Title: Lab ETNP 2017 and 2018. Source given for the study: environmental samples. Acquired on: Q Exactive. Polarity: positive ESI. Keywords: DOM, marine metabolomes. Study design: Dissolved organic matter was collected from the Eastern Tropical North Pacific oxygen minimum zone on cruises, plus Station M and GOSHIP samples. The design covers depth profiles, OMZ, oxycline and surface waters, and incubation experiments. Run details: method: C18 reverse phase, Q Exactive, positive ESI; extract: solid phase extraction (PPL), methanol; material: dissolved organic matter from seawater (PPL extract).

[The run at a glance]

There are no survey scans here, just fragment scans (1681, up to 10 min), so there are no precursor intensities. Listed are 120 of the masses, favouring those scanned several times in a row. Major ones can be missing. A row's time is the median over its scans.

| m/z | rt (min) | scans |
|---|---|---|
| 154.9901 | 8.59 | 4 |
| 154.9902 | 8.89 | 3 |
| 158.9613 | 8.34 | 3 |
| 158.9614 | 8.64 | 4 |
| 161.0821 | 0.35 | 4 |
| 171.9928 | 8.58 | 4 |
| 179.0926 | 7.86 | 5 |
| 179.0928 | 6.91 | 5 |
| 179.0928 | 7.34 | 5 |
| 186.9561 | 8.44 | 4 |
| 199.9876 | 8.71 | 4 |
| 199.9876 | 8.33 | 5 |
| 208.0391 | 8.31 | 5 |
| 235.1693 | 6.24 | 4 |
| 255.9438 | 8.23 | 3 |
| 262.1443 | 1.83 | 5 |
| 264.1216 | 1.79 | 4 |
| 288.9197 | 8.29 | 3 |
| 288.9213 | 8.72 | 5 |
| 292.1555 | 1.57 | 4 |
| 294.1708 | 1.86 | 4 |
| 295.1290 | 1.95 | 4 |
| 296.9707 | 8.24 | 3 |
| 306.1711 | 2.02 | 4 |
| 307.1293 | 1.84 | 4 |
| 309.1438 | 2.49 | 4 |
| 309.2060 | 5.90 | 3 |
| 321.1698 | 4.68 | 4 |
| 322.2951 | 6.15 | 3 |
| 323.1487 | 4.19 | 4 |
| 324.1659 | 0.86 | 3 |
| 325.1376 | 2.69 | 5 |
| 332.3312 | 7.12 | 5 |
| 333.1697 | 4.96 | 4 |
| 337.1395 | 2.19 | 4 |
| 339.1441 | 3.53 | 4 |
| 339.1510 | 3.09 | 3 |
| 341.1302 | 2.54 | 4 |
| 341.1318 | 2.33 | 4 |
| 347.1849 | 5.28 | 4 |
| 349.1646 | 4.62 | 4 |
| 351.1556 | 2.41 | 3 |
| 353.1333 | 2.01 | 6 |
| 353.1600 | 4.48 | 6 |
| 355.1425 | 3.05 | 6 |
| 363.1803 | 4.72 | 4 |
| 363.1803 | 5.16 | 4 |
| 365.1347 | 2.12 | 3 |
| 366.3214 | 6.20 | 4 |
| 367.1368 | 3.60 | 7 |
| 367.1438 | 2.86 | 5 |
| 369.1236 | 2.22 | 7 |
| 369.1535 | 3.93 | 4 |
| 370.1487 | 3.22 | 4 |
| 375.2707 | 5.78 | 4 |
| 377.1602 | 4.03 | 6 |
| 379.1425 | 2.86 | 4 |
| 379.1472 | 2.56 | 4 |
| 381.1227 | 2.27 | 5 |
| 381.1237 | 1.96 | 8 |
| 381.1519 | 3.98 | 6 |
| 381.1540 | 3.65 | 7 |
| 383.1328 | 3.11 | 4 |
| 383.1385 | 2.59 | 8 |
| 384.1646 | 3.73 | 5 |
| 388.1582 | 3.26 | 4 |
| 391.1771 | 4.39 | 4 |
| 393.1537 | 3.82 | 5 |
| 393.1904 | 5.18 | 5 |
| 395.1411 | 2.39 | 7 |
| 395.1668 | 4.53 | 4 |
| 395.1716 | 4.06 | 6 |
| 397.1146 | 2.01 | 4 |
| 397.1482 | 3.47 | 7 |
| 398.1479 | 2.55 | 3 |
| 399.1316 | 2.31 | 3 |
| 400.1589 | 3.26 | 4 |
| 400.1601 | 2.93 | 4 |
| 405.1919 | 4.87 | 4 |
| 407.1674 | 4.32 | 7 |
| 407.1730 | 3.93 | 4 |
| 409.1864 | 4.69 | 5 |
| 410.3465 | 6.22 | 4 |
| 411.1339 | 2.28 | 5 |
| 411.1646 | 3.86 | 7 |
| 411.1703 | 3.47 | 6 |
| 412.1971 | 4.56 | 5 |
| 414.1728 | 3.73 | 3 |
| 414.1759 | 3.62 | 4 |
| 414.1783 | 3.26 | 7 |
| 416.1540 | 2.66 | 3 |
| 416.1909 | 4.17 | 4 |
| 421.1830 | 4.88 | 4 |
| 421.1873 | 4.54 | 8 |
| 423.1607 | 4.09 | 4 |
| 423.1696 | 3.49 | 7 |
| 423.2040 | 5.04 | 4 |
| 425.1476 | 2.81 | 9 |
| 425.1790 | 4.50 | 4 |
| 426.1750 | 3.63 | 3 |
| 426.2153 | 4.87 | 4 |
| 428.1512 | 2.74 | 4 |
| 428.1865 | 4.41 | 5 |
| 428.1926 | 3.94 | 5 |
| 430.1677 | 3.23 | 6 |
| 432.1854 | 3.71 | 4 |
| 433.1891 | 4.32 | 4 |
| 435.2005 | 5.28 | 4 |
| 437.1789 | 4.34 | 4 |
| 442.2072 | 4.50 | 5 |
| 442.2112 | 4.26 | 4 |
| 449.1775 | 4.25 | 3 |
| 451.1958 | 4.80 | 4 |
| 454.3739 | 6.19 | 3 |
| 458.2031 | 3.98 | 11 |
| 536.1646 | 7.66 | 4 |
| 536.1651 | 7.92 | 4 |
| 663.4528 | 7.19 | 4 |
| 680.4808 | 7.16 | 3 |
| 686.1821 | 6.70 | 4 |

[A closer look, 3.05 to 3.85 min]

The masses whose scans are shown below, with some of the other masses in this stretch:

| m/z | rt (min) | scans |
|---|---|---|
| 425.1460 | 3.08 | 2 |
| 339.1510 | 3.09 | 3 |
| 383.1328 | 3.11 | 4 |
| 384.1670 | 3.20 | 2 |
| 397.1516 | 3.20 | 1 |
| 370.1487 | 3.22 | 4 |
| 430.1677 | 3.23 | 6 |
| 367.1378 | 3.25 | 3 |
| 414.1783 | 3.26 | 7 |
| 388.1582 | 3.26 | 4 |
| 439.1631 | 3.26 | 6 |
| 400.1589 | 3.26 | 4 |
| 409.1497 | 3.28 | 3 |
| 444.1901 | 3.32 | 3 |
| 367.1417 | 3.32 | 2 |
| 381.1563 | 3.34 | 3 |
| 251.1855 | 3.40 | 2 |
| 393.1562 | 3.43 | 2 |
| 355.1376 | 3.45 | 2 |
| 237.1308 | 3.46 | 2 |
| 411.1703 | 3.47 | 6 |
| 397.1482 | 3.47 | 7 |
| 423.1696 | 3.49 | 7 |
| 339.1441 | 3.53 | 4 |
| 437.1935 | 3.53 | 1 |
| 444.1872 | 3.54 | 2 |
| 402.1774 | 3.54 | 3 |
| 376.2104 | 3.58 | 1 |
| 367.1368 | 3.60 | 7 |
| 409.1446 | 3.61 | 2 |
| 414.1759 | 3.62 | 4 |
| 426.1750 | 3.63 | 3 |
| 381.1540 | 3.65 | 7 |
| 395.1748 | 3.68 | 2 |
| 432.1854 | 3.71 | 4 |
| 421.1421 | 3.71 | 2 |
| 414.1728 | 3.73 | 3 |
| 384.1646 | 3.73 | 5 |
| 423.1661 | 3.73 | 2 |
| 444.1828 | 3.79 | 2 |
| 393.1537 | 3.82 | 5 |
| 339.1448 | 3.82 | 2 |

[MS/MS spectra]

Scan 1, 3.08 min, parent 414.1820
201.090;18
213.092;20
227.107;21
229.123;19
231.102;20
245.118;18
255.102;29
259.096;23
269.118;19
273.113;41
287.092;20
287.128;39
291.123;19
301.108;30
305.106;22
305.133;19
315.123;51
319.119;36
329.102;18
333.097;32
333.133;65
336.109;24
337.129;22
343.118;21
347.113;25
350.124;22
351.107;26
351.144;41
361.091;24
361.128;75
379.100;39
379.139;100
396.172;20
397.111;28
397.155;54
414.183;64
Likely metal adduct ion. Estimated probability 0.75.

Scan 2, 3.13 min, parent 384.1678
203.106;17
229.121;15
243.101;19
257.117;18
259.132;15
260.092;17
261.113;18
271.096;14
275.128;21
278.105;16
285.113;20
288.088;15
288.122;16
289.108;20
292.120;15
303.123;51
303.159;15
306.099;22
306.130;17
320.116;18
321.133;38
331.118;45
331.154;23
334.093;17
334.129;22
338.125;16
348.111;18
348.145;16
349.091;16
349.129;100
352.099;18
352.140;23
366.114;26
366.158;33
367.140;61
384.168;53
Likely metal adduct ion. A better scan would help confirm this. Estimated probability 0.54.

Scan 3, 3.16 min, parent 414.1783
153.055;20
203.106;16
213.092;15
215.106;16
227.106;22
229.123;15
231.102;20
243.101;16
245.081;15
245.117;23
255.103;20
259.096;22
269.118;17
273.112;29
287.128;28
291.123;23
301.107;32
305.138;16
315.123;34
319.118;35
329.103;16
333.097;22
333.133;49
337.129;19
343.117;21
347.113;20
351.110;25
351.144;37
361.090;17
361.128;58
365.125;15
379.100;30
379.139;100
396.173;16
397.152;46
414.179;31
Likely metal adduct ion. A better scan would help confirm this. Estimated probability 0.72.

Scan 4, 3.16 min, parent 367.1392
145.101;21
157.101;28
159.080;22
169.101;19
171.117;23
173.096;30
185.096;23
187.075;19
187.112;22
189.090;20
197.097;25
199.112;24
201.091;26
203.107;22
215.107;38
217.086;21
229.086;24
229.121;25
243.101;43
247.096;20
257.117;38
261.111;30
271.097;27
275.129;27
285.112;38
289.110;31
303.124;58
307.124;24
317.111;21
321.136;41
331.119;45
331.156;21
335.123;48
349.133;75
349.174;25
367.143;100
Precursor loses 2 H2O to 331.119, CH2O2 + H2O to 303.124, C6H12O6 to 187.075. Small ions: 171.117 C13H15+, 169.101 C13H13+, 157.101 C12H13+, 145.101 C11H13+.

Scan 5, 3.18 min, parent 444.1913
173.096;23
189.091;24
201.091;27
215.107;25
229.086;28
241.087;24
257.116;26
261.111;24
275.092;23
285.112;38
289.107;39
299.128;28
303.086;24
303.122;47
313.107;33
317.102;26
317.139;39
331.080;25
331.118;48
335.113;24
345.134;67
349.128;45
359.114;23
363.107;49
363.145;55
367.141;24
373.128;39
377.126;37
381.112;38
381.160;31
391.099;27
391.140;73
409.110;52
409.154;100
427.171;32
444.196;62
Precursor loses H2O + NH3 to 409.154.

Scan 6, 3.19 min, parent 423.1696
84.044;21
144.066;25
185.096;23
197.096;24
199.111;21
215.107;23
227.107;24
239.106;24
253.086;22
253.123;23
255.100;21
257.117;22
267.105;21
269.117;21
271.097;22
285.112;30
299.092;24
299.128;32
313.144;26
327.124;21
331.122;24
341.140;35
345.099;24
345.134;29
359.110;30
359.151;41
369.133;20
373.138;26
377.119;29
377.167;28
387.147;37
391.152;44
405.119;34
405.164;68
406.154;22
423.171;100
Probably not a sample metabolite as such: calcium adduct ion, CaC17H34NO6Cl+. Estimated probability 0.55.

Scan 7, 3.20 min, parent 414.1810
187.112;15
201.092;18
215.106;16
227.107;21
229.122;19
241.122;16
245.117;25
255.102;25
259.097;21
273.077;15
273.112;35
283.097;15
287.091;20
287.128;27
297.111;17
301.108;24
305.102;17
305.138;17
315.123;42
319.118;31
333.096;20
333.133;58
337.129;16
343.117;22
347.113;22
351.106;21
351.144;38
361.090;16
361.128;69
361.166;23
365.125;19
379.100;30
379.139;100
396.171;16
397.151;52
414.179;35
Likely metal adduct ion. Estimated probability 0.74.

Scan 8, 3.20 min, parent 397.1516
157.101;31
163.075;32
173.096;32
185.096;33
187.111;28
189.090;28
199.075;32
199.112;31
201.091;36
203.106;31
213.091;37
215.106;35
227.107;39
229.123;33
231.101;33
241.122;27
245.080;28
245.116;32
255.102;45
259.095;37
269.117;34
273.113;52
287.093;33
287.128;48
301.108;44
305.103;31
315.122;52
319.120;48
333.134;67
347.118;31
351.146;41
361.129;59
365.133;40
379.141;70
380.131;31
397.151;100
Probably not a sample metabolite as such: calcium adduct ion, CaC15H32NO6Cl+. Estimated probability 0.68.

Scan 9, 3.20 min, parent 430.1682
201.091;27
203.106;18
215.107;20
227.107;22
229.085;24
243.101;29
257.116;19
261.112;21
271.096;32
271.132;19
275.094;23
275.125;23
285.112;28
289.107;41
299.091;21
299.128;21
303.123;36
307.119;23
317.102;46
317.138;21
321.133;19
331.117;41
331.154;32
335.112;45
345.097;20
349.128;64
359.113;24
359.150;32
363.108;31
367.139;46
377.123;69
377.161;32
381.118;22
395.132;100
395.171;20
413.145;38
C19H28NO10+; most likely C19H24O10 as [M+NH4]+. No structure assigned. Estimated probability 0.97.
Peak assignments: 201.091 C13H13O2+; 203.106 C13H15O2+; 215.107 C14H15O2+; 227.107 C15H15O2+; 229.085 C14H13O3+; 257.116 C16H17O3+; 261.112 C15H17O4+ (C4H11NO6 lost); 271.096 C16H15O4+; 271.132 C17H19O3+; 285.112 C17H17O4+; 289.107 C16H17O5+; 299.091 C17H15O5+; 299.128 C18H19O4+; 303.123 C17H19O5+; 307.119 C16H19O6+ (C3H9NO4 lost); 317.102 C17H17O6+; 317.138 C18H21O5+; 321.133 C17H21O6+ (C2H7NO4 lost); 331.117 C18H19O6+; 335.112 C17H19O7+; 345.097 C18H17O7+; 349.128 C18H21O7+; 359.113 C19H19O7+; 363.108 C18H19O8+; 367.139 C18H23O8+ (CH5NO2 lost); 377.123 C19H21O8+ (2 H2O + NH3 lost); 381.118 C18H21O9+; 413.145 C19H25O10+ (NH3 lost)

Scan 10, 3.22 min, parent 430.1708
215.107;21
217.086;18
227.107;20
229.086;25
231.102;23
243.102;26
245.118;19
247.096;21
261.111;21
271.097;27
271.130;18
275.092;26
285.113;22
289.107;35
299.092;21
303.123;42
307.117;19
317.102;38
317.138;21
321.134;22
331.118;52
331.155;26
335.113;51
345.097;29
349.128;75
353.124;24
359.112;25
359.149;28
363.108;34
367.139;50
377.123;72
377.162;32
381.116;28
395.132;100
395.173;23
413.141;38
C19H28NO10+; most likely C19H24O10 as [M+NH4]+. No structure assigned. Estimated probability 0.94.
Peak assignments: 215.107 C14H15O2+; 217.086 C13H13O3+; 227.107 C15H15O2+; 229.086 C14H13O3+; 231.102 C14H15O3+ (C5H13NO7 lost); 245.118 C15H17O3+ (C4H11NO7 lost); 247.096 C14H15O4+ (C5H13NO6 lost); 261.111 C15H17O4+ (C4H11NO6 lost); 271.097 C16H15O4+; 285.113 C17H17O4+; 289.107 C16H17O5+; 299.092 C17H15O5+; 303.123 C17H19O5+; 307.117 C16H19O6+ (C3H9NO4 lost); 317.102 C17H17O6+; 317.138 C18H21O5+; 321.134 C17H21O6+ (C2H7NO4 lost); 331.118 C18H19O6+; 335.113 C17H19O7+; 345.097 C18H17O7+; 349.128 C18H21O7+; 353.124 C17H21O8+ (C2H7NO2 lost); 359.112 C19H19O7+; 363.108 C18H19O8+; 367.139 C18H23O8+ (CH5NO2 lost); 377.123 C19H21O8+ (2 H2O + NH3 lost)

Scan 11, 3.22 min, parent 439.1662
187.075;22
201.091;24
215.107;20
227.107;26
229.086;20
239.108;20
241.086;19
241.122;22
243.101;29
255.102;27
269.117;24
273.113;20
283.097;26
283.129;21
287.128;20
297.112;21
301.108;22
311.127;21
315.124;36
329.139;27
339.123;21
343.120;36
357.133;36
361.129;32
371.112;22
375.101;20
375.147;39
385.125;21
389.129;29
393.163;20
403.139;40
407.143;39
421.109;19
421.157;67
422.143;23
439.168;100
Probably not a sample metabolite as such: calcium adduct ion, CaC17H35O8S+. Estimated probability 0.61.

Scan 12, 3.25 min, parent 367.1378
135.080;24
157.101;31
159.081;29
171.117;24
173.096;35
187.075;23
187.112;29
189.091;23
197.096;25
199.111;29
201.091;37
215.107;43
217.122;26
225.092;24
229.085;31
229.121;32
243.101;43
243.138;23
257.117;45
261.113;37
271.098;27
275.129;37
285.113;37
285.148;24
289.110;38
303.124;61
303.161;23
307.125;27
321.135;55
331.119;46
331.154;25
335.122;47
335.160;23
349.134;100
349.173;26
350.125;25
Precursor loses C6H12O6 to 187.075. Small ions: 171.117 C13H15+, 157.101 C12H13+, 135.080 C9H11O+.

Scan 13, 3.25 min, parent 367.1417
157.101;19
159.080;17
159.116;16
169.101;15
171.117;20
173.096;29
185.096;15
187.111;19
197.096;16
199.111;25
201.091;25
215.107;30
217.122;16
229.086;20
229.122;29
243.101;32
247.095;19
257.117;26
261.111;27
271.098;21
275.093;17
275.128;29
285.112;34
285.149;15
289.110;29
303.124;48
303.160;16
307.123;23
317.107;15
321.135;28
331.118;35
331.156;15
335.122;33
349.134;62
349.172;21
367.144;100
Precursor loses CH2O2 to 321.135. Small ions: 171.117 C13H15+, 169.101 C13H13+, 159.116 C12H15+, 157.101 C12H13+.

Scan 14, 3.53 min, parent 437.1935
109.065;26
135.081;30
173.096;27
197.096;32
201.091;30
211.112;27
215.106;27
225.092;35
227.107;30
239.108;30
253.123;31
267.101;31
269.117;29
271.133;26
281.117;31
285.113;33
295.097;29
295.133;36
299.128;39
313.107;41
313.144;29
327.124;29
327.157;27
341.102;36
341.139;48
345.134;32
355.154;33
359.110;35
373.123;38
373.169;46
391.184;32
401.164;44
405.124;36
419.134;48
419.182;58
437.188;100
Likely metal adduct ion. Estimated probability 0.61.

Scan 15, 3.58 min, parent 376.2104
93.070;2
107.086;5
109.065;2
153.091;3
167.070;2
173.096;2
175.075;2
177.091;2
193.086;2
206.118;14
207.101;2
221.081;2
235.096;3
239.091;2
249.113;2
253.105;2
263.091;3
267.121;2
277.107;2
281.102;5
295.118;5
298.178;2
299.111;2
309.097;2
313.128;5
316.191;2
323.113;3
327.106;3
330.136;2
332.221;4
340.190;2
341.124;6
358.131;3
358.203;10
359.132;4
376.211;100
Precursor loses 2 H2O to 340.190, CO2 to 332.221. Small ions: 153.091 C9H13O2+, 109.065 C7H9O+, 107.086 C8H11+, 93.070 C7H9+.

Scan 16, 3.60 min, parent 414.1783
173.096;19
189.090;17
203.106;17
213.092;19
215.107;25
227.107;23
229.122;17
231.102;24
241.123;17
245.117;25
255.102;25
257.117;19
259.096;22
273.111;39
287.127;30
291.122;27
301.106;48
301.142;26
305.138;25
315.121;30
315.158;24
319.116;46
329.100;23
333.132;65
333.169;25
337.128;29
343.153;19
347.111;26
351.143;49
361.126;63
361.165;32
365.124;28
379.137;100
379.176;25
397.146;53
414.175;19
Likely metal adduct ion. A better scan would help confirm this. Estimated probability 0.51.

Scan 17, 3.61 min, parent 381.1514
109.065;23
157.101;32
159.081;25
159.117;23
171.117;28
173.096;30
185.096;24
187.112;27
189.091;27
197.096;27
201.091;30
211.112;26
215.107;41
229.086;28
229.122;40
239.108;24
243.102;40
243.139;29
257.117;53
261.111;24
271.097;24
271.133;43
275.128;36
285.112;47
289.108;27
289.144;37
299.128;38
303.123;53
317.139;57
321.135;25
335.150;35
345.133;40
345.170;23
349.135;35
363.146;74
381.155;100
Best ion formula, uncertain: C19H25O8+. Estimated probability 0.77.
Peak assignments: 109.065 C7H9O+; 157.101 C12H13+; 159.081 C11H11O+; 159.117 C12H15+; 171.117 C13H15+; 173.096 C12H13O+; 185.096 C13H13O+ (C6H12O7 lost); 187.112 C13H15O+ (C6H10O7 lost); 189.091 C12H13O2+ (C7H12O6 lost); 197.096 C14H13O+ (C5H12O7 lost); 201.091 C13H13O2+ (C6H12O6 lost); 211.112 C15H15O+ (C4H10O7 lost); 215.107 C14H15O2+ (C5H10O6 lost); 229.086 C14H13O3+ (C5H12O5 lost); 229.122 C15H17O2+ (C4H8O6 lost); 243.102 C15H15O3+ (C4H10O5 lost); 243.139 C16H19O2+ (C3H6O6 lost); 257.117 C16H17O3+ (C3H8O5 lost); 271.097 C16H15O4+; 271.133 C17H19O3+ (C2H6O5 lost); 275.128 C16H19O4+ (C3H6O4 lost); 285.112 C17H17O4+; 289.144 C17H21O4+ (C2H4O4 lost); 299.128 C18H19O4+; 303.123 C17H19O5+ (C2H6O3 lost); 317.139 C18H21O5+ (CH2O2 + H2O lost); 345.133 C19H21O6+ (2 H2O lost); 381.155 precursor

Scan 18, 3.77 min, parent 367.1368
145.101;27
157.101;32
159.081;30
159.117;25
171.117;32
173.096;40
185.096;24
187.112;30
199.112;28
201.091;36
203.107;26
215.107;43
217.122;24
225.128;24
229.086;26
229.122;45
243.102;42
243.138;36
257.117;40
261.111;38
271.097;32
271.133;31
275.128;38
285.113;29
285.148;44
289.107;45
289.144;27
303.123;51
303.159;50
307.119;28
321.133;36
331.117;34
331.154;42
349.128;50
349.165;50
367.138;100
Probably not a sample metabolite as such: calcium adduct ion, CaC18H28O3Cl+. Estimated probability 0.55.

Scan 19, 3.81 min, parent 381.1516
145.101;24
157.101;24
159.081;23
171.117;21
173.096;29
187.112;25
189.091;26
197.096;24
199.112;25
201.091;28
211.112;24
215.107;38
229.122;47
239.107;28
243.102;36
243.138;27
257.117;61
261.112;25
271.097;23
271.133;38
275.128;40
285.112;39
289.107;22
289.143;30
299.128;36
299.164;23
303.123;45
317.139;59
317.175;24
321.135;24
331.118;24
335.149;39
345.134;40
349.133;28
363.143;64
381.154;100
Best ion formula, uncertain: C19H25O8+. Estimated probability 0.77.
Peak assignments: 145.101 C11H13+; 157.101 C12H13+; 159.081 C11H11O+; 171.117 C13H15+; 173.096 C12H13O+; 187.112 C13H15O+ (C6H10O7 lost); 189.091 C12H13O2+ (C7H12O6 lost); 197.096 C14H13O+ (C5H12O7 lost); 199.112 C14H15O+ (C5H10O7 lost); 201.091 C13H13O2+ (C6H12O6 lost); 211.112 C15H15O+ (C4H10O7 lost); 215.107 C14H15O2+ (C5H10O6 lost); 229.122 C15H17O2+ (C4H8O6 lost); 239.107 C16H15O2+; 243.102 C15H15O3+ (C4H10O5 lost); 243.138 C16H19O2+ (C3H6O6 lost); 257.117 C16H17O3+ (C3H8O5 lost); 261.112 C15H17O4+ (C4H8O4 lost); 271.097 C16H15O4+; 271.133 C17H19O3+ (C2H6O5 lost); 275.128 C16H19O4+ (C3H6O4 lost); 285.112 C17H17O4+; 289.107 C16H17O5+ (C3H8O3 lost); 289.143 C17H21O4+ (C2H4O4 lost); 299.128 C18H19O4+; 303.123 C17H19O5+ (C2H6O3 lost); 317.139 C18H21O5+ (CH2O2 + H2O lost); 331.118 C18H19O6+; 335.149 C18H23O6+ (CH2O2 lost); 345.134 C19H21O6+ (2 H2O lost); 363.143 C19H23O7+ (H2O lost); 381.154 precursor

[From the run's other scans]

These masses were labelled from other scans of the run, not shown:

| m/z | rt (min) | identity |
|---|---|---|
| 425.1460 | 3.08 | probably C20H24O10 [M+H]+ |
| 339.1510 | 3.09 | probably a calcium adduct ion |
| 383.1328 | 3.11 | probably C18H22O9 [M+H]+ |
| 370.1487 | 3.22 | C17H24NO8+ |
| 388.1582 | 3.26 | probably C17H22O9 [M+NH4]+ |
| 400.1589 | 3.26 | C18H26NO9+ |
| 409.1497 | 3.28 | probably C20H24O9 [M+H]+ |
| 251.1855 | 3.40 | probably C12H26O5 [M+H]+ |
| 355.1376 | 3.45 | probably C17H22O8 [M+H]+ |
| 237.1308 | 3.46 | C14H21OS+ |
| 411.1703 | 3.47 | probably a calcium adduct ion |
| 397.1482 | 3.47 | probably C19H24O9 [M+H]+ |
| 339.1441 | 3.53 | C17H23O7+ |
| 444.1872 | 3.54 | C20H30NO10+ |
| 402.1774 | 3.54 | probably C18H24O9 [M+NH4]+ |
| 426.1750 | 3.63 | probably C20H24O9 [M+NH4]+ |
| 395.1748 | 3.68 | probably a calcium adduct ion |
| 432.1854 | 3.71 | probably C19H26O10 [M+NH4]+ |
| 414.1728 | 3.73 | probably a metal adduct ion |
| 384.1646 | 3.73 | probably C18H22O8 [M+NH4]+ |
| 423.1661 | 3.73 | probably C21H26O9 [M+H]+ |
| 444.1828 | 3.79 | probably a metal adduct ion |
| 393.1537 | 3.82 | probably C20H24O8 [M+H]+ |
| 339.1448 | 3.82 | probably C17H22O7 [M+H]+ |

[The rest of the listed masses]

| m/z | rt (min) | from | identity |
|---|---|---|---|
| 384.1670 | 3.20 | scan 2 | probably a metal adduct ion |
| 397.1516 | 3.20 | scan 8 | probably a calcium adduct ion |
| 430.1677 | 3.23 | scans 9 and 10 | probably C19H24O10 [M+NH4]+ |
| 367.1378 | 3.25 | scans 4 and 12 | not assigned |
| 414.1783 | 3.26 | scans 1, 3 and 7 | probably a metal adduct ion |
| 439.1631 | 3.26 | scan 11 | probably a calcium adduct ion |
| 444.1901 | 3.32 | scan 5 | not assigned |
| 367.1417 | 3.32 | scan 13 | not assigned |
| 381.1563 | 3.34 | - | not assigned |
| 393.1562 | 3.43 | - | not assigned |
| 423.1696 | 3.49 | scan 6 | probably a calcium adduct ion |
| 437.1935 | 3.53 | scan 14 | probably a metal adduct ion |
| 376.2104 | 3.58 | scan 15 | not assigned |
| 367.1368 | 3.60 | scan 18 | probably a calcium adduct ion |
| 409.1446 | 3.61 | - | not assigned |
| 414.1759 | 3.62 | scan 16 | probably a metal adduct ion |
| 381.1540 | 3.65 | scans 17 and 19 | tentatively C19H25O8+ |
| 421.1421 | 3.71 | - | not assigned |